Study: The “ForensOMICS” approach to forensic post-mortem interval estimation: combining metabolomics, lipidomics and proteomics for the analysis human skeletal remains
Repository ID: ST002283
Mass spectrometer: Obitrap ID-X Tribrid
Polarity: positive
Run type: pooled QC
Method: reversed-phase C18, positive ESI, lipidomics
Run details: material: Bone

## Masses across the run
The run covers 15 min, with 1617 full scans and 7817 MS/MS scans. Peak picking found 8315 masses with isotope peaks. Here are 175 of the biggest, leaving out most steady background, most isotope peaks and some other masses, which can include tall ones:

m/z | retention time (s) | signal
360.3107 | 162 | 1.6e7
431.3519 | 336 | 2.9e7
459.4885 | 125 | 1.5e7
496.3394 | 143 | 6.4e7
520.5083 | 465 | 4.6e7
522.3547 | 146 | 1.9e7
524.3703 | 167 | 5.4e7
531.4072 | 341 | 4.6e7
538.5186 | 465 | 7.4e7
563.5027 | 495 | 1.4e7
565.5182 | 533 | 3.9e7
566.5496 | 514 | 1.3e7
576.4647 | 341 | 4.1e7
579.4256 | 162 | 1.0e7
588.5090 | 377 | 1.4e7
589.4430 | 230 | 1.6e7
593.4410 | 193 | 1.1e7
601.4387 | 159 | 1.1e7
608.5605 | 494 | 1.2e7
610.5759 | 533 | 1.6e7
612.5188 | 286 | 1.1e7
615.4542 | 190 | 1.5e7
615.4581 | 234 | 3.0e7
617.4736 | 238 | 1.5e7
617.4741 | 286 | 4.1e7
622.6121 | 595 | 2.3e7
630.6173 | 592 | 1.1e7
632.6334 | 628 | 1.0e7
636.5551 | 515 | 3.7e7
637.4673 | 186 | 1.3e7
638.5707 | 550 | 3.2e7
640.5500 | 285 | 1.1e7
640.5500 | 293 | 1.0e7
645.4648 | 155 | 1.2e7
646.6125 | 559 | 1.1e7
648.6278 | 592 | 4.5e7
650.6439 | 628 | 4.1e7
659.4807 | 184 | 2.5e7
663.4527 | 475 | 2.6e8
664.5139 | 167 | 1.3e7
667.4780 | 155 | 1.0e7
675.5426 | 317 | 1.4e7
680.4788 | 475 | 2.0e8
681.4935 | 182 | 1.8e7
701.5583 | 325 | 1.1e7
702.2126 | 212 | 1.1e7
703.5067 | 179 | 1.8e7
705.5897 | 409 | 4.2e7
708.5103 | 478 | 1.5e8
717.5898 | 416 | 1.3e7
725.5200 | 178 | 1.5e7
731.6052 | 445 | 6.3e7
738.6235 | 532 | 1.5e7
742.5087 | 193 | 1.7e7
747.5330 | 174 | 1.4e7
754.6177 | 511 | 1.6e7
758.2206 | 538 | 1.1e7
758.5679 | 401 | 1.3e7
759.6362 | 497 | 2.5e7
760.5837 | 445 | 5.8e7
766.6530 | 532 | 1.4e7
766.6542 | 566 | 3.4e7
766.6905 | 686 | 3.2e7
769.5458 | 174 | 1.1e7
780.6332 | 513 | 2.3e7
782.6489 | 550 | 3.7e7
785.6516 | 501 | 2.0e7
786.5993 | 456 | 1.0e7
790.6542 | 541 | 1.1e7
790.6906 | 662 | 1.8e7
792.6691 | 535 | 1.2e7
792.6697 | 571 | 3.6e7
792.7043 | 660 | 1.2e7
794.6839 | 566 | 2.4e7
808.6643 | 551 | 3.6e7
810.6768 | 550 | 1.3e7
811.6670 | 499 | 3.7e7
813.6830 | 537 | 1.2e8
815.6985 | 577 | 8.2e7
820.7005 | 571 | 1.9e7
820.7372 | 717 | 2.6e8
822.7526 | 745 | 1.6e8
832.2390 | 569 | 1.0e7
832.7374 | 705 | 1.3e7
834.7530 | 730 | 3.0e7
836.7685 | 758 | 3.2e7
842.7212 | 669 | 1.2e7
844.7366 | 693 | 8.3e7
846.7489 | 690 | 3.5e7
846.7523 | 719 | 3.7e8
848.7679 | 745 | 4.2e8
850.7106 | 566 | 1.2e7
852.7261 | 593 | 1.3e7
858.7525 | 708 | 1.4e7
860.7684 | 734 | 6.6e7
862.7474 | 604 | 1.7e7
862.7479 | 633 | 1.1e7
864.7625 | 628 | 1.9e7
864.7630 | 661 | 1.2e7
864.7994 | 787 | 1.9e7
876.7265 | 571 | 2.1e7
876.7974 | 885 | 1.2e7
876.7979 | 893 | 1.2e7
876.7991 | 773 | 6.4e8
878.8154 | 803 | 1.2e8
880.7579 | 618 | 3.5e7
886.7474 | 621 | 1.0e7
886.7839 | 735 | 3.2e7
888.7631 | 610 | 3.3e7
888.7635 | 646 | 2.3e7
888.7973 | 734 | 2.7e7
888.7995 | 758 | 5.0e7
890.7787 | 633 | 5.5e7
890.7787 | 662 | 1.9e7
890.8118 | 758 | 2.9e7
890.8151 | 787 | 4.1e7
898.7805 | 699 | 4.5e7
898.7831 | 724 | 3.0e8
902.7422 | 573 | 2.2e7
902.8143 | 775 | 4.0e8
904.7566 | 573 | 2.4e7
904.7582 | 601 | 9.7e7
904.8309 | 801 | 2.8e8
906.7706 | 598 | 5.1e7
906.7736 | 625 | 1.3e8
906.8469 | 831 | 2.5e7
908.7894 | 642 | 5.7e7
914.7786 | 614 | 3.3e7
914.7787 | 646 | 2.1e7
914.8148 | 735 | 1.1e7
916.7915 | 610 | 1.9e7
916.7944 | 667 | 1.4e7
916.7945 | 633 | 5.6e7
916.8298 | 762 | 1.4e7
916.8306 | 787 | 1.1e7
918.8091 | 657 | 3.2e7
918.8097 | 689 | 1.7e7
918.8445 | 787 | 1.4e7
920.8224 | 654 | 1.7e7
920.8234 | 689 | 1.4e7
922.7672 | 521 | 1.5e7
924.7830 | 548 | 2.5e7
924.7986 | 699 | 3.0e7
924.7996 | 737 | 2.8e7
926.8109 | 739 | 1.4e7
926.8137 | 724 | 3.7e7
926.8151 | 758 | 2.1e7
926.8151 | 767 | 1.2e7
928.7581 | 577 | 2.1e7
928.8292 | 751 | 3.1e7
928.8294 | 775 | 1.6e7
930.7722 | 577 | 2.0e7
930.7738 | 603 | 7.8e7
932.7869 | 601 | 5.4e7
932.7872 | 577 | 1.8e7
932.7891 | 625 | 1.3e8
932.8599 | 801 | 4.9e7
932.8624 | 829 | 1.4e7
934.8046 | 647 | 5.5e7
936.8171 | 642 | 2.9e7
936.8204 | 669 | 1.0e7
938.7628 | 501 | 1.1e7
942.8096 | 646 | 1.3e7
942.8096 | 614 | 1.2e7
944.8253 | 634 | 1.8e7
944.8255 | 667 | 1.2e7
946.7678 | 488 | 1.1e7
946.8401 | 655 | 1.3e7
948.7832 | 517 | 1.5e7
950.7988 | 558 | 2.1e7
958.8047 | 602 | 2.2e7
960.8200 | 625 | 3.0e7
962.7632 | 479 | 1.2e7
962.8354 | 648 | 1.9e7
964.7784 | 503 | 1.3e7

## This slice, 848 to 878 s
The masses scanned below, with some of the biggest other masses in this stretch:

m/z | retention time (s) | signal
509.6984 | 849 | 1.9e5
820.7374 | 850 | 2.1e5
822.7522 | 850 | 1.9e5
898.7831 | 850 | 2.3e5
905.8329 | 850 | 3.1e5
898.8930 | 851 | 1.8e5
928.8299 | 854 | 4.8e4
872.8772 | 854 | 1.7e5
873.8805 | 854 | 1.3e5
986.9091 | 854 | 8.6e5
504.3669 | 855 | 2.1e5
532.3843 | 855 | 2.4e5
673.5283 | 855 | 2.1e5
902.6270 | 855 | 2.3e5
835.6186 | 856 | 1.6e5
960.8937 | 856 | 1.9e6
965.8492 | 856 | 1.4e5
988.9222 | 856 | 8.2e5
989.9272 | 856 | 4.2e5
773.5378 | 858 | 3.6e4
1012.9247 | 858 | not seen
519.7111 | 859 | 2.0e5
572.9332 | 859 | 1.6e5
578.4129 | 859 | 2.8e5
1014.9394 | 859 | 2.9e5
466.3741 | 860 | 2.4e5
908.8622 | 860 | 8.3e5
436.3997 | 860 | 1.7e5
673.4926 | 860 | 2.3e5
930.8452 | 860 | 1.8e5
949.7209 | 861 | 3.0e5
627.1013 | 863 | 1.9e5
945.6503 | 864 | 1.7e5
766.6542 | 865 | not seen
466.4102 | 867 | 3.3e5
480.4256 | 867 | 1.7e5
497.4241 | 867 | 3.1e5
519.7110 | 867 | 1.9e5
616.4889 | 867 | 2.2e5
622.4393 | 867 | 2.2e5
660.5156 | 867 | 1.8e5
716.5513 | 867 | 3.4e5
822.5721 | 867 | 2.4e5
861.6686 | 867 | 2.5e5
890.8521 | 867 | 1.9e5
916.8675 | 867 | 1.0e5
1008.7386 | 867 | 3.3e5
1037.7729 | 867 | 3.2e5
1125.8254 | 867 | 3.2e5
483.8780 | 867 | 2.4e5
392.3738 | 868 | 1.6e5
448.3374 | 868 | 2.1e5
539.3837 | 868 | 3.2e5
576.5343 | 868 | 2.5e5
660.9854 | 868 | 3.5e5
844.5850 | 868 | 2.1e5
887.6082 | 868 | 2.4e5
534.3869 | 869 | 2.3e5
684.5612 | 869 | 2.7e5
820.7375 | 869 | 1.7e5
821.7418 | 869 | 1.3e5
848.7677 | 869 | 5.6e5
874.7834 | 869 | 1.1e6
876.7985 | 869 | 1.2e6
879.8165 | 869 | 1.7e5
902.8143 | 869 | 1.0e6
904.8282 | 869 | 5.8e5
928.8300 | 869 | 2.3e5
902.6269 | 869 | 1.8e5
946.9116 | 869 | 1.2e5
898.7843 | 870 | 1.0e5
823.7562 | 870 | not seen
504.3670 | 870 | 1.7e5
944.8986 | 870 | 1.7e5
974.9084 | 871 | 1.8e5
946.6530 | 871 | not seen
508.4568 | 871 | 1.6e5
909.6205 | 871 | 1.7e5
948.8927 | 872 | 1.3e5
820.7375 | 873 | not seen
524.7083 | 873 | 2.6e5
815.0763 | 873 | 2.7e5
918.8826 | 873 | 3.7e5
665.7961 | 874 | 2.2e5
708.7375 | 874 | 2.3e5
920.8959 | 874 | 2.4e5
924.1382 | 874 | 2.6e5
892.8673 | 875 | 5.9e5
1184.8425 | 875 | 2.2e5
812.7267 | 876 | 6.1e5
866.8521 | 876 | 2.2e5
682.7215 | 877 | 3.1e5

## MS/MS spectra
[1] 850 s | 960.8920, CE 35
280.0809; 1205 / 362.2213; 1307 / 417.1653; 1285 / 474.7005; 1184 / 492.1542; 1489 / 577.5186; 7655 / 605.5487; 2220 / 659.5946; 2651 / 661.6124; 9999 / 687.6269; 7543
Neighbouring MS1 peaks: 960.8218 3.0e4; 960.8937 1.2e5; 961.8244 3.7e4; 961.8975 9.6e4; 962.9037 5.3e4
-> Level 3: TG 58:2 | C61H114O6 | [M+NH4]+. Only the total of carbons and double bonds is known.
Annotated peaks: 577.5186 = C37H69O4+; 605.5487 = C39H73O4+; 659.5946 = C43H79O4+; 661.6124 = C43H81O4+; 687.6269 = C45H83O4+

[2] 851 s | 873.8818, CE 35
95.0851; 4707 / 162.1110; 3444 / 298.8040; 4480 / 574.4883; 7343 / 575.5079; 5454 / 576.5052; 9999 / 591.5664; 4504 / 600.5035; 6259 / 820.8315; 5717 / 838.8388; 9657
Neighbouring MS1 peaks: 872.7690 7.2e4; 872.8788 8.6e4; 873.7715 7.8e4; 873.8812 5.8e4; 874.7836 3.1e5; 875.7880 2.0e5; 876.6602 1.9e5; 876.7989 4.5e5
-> Low-mass fragments fit 95.0851 C7H11+. No formula scored well. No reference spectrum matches. The spectrum may be mixed.

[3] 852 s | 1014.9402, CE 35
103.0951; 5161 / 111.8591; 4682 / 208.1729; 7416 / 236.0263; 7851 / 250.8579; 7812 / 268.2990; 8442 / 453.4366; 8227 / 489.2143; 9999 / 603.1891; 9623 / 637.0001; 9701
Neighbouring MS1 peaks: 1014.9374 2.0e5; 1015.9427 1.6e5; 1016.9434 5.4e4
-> Tentative composition C65H124NO6+.

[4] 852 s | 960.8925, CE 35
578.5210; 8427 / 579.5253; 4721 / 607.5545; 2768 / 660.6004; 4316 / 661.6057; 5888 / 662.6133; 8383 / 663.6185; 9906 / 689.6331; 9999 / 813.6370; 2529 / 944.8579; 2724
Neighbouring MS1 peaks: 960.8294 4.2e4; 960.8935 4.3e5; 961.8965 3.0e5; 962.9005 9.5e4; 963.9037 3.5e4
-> Composition C61H118NO6+; not identified further.

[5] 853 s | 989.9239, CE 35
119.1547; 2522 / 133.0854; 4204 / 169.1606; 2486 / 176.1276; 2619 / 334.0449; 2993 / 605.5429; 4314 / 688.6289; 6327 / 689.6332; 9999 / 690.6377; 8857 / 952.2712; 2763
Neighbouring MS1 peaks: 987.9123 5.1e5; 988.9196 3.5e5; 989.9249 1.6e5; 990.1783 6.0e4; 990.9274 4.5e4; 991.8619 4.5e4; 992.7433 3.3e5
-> Tentative composition C63H122NO6+. What was isolated is the M+1 isotope of that ion.

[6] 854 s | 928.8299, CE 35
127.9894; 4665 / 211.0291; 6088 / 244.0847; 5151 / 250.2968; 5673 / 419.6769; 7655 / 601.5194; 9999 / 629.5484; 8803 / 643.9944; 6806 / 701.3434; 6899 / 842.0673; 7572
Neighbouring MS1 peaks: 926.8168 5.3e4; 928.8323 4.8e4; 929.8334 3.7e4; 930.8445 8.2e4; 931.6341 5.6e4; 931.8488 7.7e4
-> Likely formula C59H106O6 ([M+NH4]+, ion C59H110NO6+). Much of the strong signal is not assigned to this ion.

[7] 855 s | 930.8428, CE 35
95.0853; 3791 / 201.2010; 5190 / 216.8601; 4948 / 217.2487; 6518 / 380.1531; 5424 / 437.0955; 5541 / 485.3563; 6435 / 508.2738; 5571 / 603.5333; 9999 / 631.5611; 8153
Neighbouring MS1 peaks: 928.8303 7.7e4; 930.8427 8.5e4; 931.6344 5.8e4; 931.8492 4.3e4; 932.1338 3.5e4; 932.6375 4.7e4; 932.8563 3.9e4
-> Composition C59H112NO6+; not identified further. A better scan would help confirm this.

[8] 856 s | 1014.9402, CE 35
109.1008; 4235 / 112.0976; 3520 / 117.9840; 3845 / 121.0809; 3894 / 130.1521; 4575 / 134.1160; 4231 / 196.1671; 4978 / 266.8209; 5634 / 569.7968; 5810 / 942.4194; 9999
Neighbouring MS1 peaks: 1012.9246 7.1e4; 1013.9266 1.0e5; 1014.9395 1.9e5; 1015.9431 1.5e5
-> Tentative composition C65H124NO6+. Much of the strong signal is not assigned to this ion.

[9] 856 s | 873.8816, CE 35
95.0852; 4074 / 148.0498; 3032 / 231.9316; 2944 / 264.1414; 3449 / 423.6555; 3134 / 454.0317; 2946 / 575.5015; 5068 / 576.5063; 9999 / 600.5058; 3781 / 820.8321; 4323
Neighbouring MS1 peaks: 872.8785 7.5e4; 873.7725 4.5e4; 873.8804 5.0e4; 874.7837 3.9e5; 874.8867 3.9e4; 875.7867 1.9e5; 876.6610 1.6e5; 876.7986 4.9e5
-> Low-mass fragments fit 95.0852 C7H11+. No formula scored well. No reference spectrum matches.

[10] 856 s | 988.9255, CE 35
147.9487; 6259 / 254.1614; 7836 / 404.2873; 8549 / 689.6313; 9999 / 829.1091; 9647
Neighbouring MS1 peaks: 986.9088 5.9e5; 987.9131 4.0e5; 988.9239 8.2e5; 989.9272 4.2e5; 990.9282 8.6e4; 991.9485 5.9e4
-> Tentative composition C63H122NO6+. Much of the strong signal is not assigned to this ion.

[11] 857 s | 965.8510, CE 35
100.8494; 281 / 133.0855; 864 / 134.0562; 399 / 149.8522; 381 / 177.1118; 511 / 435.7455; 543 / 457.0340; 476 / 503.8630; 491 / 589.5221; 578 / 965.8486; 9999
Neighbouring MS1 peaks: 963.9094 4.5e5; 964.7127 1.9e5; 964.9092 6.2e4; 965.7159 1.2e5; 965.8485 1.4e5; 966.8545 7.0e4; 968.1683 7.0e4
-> Comes out with scan 1, and together they fit one molecule, C61H114O6, as [M+NH4]+ there and [M+Na]+ here. The ion is then C61H114NaO6+.

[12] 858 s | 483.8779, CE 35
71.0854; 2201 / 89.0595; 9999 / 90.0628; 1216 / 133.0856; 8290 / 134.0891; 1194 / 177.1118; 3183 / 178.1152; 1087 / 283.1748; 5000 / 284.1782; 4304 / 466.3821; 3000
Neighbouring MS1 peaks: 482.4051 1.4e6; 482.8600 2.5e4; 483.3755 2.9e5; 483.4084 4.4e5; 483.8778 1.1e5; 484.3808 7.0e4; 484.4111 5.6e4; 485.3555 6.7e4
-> Low-mass fragments fit 133.0856 C6H13O3+, 89.0595 C4H9O2+, 71.0854 C5H11+. No formula scored well. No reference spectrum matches. The spectrum may be mixed.

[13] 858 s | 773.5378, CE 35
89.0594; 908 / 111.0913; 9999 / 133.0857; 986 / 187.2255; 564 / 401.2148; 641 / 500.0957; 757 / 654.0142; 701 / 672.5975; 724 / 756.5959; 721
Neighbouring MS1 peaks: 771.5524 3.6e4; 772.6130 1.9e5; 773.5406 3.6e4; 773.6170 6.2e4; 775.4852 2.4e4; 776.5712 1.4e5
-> Low-mass fragments fit 133.0857 C6H13O3+, 111.0913 C6H11N2+, 89.0594 C4H9O2+. No formula scored well. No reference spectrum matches. The spectrum may be mixed.

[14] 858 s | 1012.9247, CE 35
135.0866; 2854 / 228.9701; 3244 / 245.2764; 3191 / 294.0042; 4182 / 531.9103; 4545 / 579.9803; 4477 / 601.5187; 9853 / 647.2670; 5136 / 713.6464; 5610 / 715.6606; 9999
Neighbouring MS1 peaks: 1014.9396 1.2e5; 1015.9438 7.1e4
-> [M+NH4]+ of TG 62:4, C65H118O6 (rule-based lipid annotation).
Annotated peaks: 601.5187 = C39H69O4+

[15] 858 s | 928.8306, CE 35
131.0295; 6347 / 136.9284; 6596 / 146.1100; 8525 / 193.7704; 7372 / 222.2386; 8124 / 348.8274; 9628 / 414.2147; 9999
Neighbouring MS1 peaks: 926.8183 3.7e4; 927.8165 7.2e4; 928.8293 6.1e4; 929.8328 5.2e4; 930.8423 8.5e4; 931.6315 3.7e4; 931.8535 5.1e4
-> Tentative composition C59H110NO6+. Much of the strong signal is not assigned to this ion.

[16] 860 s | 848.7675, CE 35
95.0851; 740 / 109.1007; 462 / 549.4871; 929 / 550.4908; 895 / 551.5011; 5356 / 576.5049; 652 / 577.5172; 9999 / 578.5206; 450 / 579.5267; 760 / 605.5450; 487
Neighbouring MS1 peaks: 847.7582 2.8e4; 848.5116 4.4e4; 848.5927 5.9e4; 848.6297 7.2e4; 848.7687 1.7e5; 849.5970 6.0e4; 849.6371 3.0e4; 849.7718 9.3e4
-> Tentative composition C53H102NO6+.
Annotated peaks: 95.0851 = C7H11+; 109.1007 = C8H13+; 549.4871 = C35H65O4+; 551.5011 = C35H67O4+; 577.5172 = C37H69O4+

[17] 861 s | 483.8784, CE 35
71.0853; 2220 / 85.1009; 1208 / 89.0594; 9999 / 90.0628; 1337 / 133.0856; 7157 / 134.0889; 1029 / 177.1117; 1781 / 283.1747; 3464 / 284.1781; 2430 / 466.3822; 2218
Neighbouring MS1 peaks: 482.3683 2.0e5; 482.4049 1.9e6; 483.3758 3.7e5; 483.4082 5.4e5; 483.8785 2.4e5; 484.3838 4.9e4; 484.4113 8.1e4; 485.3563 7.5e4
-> Low-mass fragments fit 133.0856 C6H13O3+, 89.0594 C4H9O2+, 85.1009 C6H13+, 71.0853 C5H11+. No formula scored well. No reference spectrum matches. The spectrum may be mixed.

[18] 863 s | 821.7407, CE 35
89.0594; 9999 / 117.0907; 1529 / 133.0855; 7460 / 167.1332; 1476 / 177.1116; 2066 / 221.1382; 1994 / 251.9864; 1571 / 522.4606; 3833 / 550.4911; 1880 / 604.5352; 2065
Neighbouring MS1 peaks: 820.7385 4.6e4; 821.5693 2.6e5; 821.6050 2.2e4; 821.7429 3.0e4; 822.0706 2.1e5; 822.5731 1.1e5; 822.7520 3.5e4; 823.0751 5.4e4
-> Tentative composition C51H98NO6+. The spectrum may be mixed.

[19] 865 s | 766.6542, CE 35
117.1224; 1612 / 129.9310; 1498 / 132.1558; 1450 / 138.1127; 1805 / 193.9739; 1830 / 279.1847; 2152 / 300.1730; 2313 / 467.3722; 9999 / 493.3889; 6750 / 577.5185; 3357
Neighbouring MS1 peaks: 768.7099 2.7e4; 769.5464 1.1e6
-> Tentative composition C46H88NO7+.
Annotated peaks: 467.3722 = C28H51O5+; 493.3889 = C30H53O5+; 577.5185 = C37H69O4+

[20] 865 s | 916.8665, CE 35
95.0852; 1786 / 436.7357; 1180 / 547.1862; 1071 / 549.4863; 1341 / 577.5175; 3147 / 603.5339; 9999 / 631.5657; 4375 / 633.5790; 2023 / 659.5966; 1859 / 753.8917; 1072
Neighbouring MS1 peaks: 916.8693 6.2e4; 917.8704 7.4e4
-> Likely formula C59H110O5 ([M+NH4]+, ion C59H114NO5+).
Annotated peaks: 95.0852 = C7H11+; 549.4863 = C35H65O4+; 577.5175 = C37H69O4+; 603.5339 = C39H71O4+; 631.5657 = C41H75O4+; 633.5790 = C41H77O4+; 659.5966 = C43H79O4+

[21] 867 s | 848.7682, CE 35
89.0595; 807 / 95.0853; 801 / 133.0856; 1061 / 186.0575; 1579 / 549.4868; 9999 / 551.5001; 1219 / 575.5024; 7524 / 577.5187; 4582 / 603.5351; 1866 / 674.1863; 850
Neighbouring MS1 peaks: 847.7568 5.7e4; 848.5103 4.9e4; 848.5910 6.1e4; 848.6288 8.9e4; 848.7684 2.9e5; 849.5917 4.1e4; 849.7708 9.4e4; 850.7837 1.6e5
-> Level 3: TG 50:2 | C53H98O6 | [M+NH4]+.
Annotated peaks: 95.0853 = C7H11+; 549.4868 = C35H65O4+; 551.5001 = C35H67O4+; 575.5024 = C37H67O4+; 577.5187 = C37H69O4+; 603.5351 = C39H71O4+

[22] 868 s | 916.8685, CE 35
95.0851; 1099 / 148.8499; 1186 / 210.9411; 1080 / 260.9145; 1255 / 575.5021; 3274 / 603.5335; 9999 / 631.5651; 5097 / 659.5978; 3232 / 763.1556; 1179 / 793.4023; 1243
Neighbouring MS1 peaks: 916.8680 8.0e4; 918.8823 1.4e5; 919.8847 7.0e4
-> Likely formula C59H110O5 ([M+NH4]+, ion C59H114NO5+). Class: Glycerolipids.
Annotated peaks: 95.0851 = C7H11+; 575.5021 = C37H67O4+; 603.5335 = C39H71O4+; 631.5651 = C41H75O4+; 659.5978 = C43H79O4+

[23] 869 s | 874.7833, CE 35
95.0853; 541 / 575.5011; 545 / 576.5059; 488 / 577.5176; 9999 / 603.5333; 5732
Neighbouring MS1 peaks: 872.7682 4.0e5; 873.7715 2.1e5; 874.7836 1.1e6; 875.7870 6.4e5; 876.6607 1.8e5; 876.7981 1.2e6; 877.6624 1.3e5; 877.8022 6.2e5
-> Lipid: TG 52:3 (C55H100O6, [M+NH4]+).
Annotated peaks: 95.0853 = C7H11+; 575.5011 = C37H67O4+; 577.5176 = C37H69O4+; 603.5333 = C39H71O4+

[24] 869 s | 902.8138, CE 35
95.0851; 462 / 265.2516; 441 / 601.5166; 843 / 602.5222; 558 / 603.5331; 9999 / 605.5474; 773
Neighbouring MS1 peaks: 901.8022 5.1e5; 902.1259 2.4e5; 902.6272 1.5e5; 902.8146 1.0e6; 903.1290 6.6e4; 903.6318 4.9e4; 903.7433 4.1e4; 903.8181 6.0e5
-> Level 3: TG 54:3 | C57H104O6 | [M+NH4]+.
Annotated peaks: 95.0851 = C7H11+; 265.2516 = C18H33O+; 601.5166 = C39H69O4+; 603.5331 = C39H71O4+; 605.5474 = C39H73O4+

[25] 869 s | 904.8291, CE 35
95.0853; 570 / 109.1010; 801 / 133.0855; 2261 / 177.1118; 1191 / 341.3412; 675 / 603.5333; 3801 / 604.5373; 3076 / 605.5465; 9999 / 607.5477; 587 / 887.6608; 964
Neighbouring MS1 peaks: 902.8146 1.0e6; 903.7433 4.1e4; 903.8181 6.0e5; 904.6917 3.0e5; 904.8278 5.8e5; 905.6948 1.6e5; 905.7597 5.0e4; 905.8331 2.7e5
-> [M+NH4]+ of TG 54:2, C57H106O6 (rule-based lipid annotation). Only the total of carbons and double bonds is known.
Annotated peaks: 95.0853 = C7H11+; 109.1010 = C8H13+; 341.3412 = C22H45O2+; 603.5333 = C39H71O4+; 605.5465 = C39H73O4+

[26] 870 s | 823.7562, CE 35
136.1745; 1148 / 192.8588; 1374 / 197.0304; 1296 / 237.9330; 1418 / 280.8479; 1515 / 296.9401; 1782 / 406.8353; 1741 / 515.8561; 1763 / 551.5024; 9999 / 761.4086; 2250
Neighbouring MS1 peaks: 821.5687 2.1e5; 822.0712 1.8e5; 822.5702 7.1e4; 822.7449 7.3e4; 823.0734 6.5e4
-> Composition C51H100NO6+; not identified further. What was isolated is the M+1 isotope of that ion.

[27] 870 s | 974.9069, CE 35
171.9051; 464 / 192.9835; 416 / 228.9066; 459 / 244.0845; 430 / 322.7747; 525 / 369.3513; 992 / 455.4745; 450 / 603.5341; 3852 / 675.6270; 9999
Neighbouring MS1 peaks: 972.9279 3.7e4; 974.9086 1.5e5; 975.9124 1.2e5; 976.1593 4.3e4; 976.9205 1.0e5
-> Level 3: TG 59:2 | C62H116O6 | [M+NH4]+. Only the total of carbons and double bonds is known.
Annotated peaks: 369.3513 = C27H45+; 603.5341 = C39H71O4+; 675.6270 = C44H83O4+

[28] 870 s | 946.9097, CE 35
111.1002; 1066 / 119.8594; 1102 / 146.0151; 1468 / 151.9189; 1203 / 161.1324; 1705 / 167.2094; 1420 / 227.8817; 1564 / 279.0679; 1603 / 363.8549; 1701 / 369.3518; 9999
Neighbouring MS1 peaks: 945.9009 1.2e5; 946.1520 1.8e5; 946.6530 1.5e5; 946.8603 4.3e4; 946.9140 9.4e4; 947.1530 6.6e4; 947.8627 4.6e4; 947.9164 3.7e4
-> Tentative composition C61H118NO5+. The spectrum may be mixed.

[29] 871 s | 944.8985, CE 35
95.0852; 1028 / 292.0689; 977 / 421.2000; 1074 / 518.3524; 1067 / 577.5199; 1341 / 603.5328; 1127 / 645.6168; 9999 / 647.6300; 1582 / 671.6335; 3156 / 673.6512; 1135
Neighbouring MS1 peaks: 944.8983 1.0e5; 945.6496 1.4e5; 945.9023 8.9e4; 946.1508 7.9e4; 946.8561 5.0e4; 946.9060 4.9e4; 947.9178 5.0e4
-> Likely formula C61H114O5 ([M+NH4]+, ion C61H118NO5+).
Annotated peaks: 95.0852 = C7H11+; 603.5328 = C39H71O4+; 645.6168 = C43H81O3+; 647.6300 = C43H83O3+; 671.6335 = C45H83O3+

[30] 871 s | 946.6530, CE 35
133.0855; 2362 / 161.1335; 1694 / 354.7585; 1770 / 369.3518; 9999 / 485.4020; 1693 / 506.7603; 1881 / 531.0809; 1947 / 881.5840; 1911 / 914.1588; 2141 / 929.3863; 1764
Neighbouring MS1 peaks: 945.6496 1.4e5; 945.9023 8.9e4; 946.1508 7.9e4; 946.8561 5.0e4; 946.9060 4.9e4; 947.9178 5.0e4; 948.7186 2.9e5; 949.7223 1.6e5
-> Low-mass fragments fit 133.0855 C6H13O3+. No formula scored well. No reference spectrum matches.

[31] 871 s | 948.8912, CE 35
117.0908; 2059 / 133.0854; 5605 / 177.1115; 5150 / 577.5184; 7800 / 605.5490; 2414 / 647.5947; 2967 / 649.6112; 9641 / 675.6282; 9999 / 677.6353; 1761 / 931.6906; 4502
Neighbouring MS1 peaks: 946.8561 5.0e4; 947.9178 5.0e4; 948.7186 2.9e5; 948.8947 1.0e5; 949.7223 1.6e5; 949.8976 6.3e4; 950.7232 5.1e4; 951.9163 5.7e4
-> Likely formula C60H114O6 ([M+NH4]+, ion C60H118NO6+).
Annotated peaks: 117.0908 = C6H13O2+; 577.5184 = C37H69O4+; 605.5490 = C39H73O4+; 647.5947 = C42H79O4+; 649.6112 = C42H81O4+; 675.6282 = C44H83O4+

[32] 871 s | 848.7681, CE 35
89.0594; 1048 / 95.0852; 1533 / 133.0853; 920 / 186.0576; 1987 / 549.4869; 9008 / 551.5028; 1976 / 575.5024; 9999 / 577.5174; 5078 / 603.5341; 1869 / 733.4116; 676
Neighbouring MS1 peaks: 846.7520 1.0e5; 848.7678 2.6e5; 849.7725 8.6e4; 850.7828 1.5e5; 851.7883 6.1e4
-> Lipid: TG 50:2 (C53H98O6, [M+NH4]+). Sum composition; the individual chains are not resolved.
Annotated peaks: 95.0852 = C7H11+; 549.4869 = C35H65O4+; 551.5028 = C35H67O4+; 575.5024 = C37H67O4+; 577.5174 = C37H69O4+; 603.5341 = C39H71O4+

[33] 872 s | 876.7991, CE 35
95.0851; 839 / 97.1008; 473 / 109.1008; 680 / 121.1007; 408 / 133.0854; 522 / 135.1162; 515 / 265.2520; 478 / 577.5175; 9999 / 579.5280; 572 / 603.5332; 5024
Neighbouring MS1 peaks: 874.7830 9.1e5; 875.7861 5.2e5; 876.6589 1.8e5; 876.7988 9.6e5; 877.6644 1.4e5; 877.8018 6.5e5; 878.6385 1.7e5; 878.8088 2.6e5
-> Lipid: TG 52:2 (C55H102O6, [M+NH4]+).
Annotated peaks: 95.0851 = C7H11+; 97.1008 = C7H13+; 109.1008 = C8H13+; 121.1007 = C9H13+; 135.1162 = C10H15+; 265.2520 = C18H33O+; 577.5175 = C37H69O4+; 603.5332 = C39H71O4+

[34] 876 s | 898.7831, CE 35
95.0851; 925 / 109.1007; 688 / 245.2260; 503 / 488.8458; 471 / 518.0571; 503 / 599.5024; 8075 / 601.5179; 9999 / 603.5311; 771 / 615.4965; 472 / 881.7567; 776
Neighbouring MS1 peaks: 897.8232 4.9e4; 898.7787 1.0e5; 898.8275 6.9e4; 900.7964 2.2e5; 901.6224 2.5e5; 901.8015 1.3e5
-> Likely formula C57H100O6 ([M+NH4]+, ion C57H104NO6+).
Annotated peaks: 95.0851 = C7H11+; 109.1007 = C8H13+; 245.2260 = C18H29+; 599.5024 = C39H67O4+; 601.5179 = C39H69O4+; 603.5311 = C39H71O4+; 615.4965 = C39H67O5+; 881.7567 = C57H101O6+ loss of NH3

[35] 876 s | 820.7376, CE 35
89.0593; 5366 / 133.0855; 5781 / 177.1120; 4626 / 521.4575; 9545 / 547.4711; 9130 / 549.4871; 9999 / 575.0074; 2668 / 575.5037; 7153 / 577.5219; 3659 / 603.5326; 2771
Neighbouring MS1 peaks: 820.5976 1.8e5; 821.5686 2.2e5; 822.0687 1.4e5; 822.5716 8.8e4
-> Composition C51H98NO6+; not identified further. Class: Glycerolipids.
Annotated peaks: 547.4711 = C35H63O4+; 549.4871 = C35H65O4+; 575.5037 = C37H67O4+; 603.5326 = C39H71O4+

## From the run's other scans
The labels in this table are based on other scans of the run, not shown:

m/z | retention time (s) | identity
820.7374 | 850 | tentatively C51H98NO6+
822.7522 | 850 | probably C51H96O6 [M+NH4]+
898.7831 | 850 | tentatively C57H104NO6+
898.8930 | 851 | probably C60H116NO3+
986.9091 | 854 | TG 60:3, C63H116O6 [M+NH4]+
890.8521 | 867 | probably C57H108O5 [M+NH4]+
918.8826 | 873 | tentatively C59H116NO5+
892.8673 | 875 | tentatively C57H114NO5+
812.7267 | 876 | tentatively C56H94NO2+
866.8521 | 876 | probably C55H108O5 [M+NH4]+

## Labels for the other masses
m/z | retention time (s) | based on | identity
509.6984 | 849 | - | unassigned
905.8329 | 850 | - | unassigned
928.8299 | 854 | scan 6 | probably C59H106O6 [M+NH4]+ (the spectrum may be mixed)
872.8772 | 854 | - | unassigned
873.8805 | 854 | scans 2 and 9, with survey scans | probably an isotope peak of 872.8772
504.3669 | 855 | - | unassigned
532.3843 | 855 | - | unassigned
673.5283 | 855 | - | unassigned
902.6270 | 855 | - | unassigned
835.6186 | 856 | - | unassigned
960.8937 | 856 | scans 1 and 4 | TG 58:2, C61H114O6 [M+NH4]+
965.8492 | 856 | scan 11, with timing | probably [M+Na]+ of the molecule that gives 960.8937 (TG 58:2)
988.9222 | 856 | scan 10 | tentatively C63H122NO6+ (the spectrum may be mixed)
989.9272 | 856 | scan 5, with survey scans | probably an isotope peak of 988.9222
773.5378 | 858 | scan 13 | unassigned
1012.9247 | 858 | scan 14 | TG 62:4, C65H118O6 [M+NH4]+ (not in the survey scan, so doubtful)
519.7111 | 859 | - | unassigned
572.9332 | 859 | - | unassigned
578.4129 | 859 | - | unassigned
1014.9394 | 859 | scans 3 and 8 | tentatively C65H124NO6+
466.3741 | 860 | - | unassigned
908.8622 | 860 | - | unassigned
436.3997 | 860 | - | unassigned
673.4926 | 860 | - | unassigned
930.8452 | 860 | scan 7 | probably C59H112NO6+
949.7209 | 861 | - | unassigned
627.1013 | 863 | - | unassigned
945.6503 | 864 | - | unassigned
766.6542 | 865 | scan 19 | tentatively C46H88NO7+ (not in the survey scan, so doubtful)
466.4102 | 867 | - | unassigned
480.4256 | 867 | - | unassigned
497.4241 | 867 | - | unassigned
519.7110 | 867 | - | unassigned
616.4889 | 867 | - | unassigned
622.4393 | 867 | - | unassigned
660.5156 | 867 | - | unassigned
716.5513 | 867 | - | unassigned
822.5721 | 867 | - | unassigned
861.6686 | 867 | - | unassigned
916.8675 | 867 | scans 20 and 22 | probably C59H110O5 [M+NH4]+
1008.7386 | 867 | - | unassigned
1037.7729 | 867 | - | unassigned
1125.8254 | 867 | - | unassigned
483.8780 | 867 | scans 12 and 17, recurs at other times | unassigned (perhaps background, or a peak's tail)
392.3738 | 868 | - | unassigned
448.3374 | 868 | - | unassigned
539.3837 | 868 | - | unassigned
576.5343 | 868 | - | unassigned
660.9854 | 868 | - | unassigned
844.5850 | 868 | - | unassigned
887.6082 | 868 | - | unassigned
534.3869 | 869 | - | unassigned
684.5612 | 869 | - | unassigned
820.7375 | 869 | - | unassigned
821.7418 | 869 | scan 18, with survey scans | probably an isotope peak of 820.7375
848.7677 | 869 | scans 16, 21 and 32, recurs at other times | TG 50:2, C53H98O6 [M+NH4]+ (perhaps background, or a peak's tail)
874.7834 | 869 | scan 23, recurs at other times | TG 52:3, C55H100O6 [M+NH4]+ (perhaps background, or a peak's tail)
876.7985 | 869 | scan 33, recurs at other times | TG 52:2, C55H102O6 [M+NH4]+ (perhaps background, or a peak's tail)
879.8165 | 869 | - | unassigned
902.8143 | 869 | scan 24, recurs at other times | TG 54:3, C57H104O6 [M+NH4]+ (perhaps background, or a peak's tail)
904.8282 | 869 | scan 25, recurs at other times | TG 54:2, C57H106O6 [M+NH4]+ (perhaps background, or a peak's tail)
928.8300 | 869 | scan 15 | tentatively C59H110NO6+ (the spectrum may be mixed)
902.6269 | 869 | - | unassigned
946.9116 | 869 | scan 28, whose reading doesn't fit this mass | unassigned
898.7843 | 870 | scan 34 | probably C57H100O6 [M+NH4]+
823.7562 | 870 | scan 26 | perhaps an isotope peak of C51H100NO6+ (not in the survey scan, so doubtful)
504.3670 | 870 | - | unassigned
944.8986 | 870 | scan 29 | probably C61H114O5 [M+NH4]+
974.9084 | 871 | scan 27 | TG 59:2, C62H116O6 [M+NH4]+
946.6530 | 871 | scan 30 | unassigned
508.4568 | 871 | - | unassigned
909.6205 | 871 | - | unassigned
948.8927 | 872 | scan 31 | probably C60H114O6 [M+NH4]+
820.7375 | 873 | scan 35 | C51H98NO6+ (not in the survey scan, so doubtful)
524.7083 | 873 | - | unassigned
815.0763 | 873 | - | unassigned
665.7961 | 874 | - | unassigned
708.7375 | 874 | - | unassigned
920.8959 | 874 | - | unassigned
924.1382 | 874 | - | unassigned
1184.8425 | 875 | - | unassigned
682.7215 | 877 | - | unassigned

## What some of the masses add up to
- At 856 s, 2 masses probably come from one molecule, TG 58:2 (C61H114O6): 960.8937 [M+NH4]+ and 965.8492 [M+Na]+.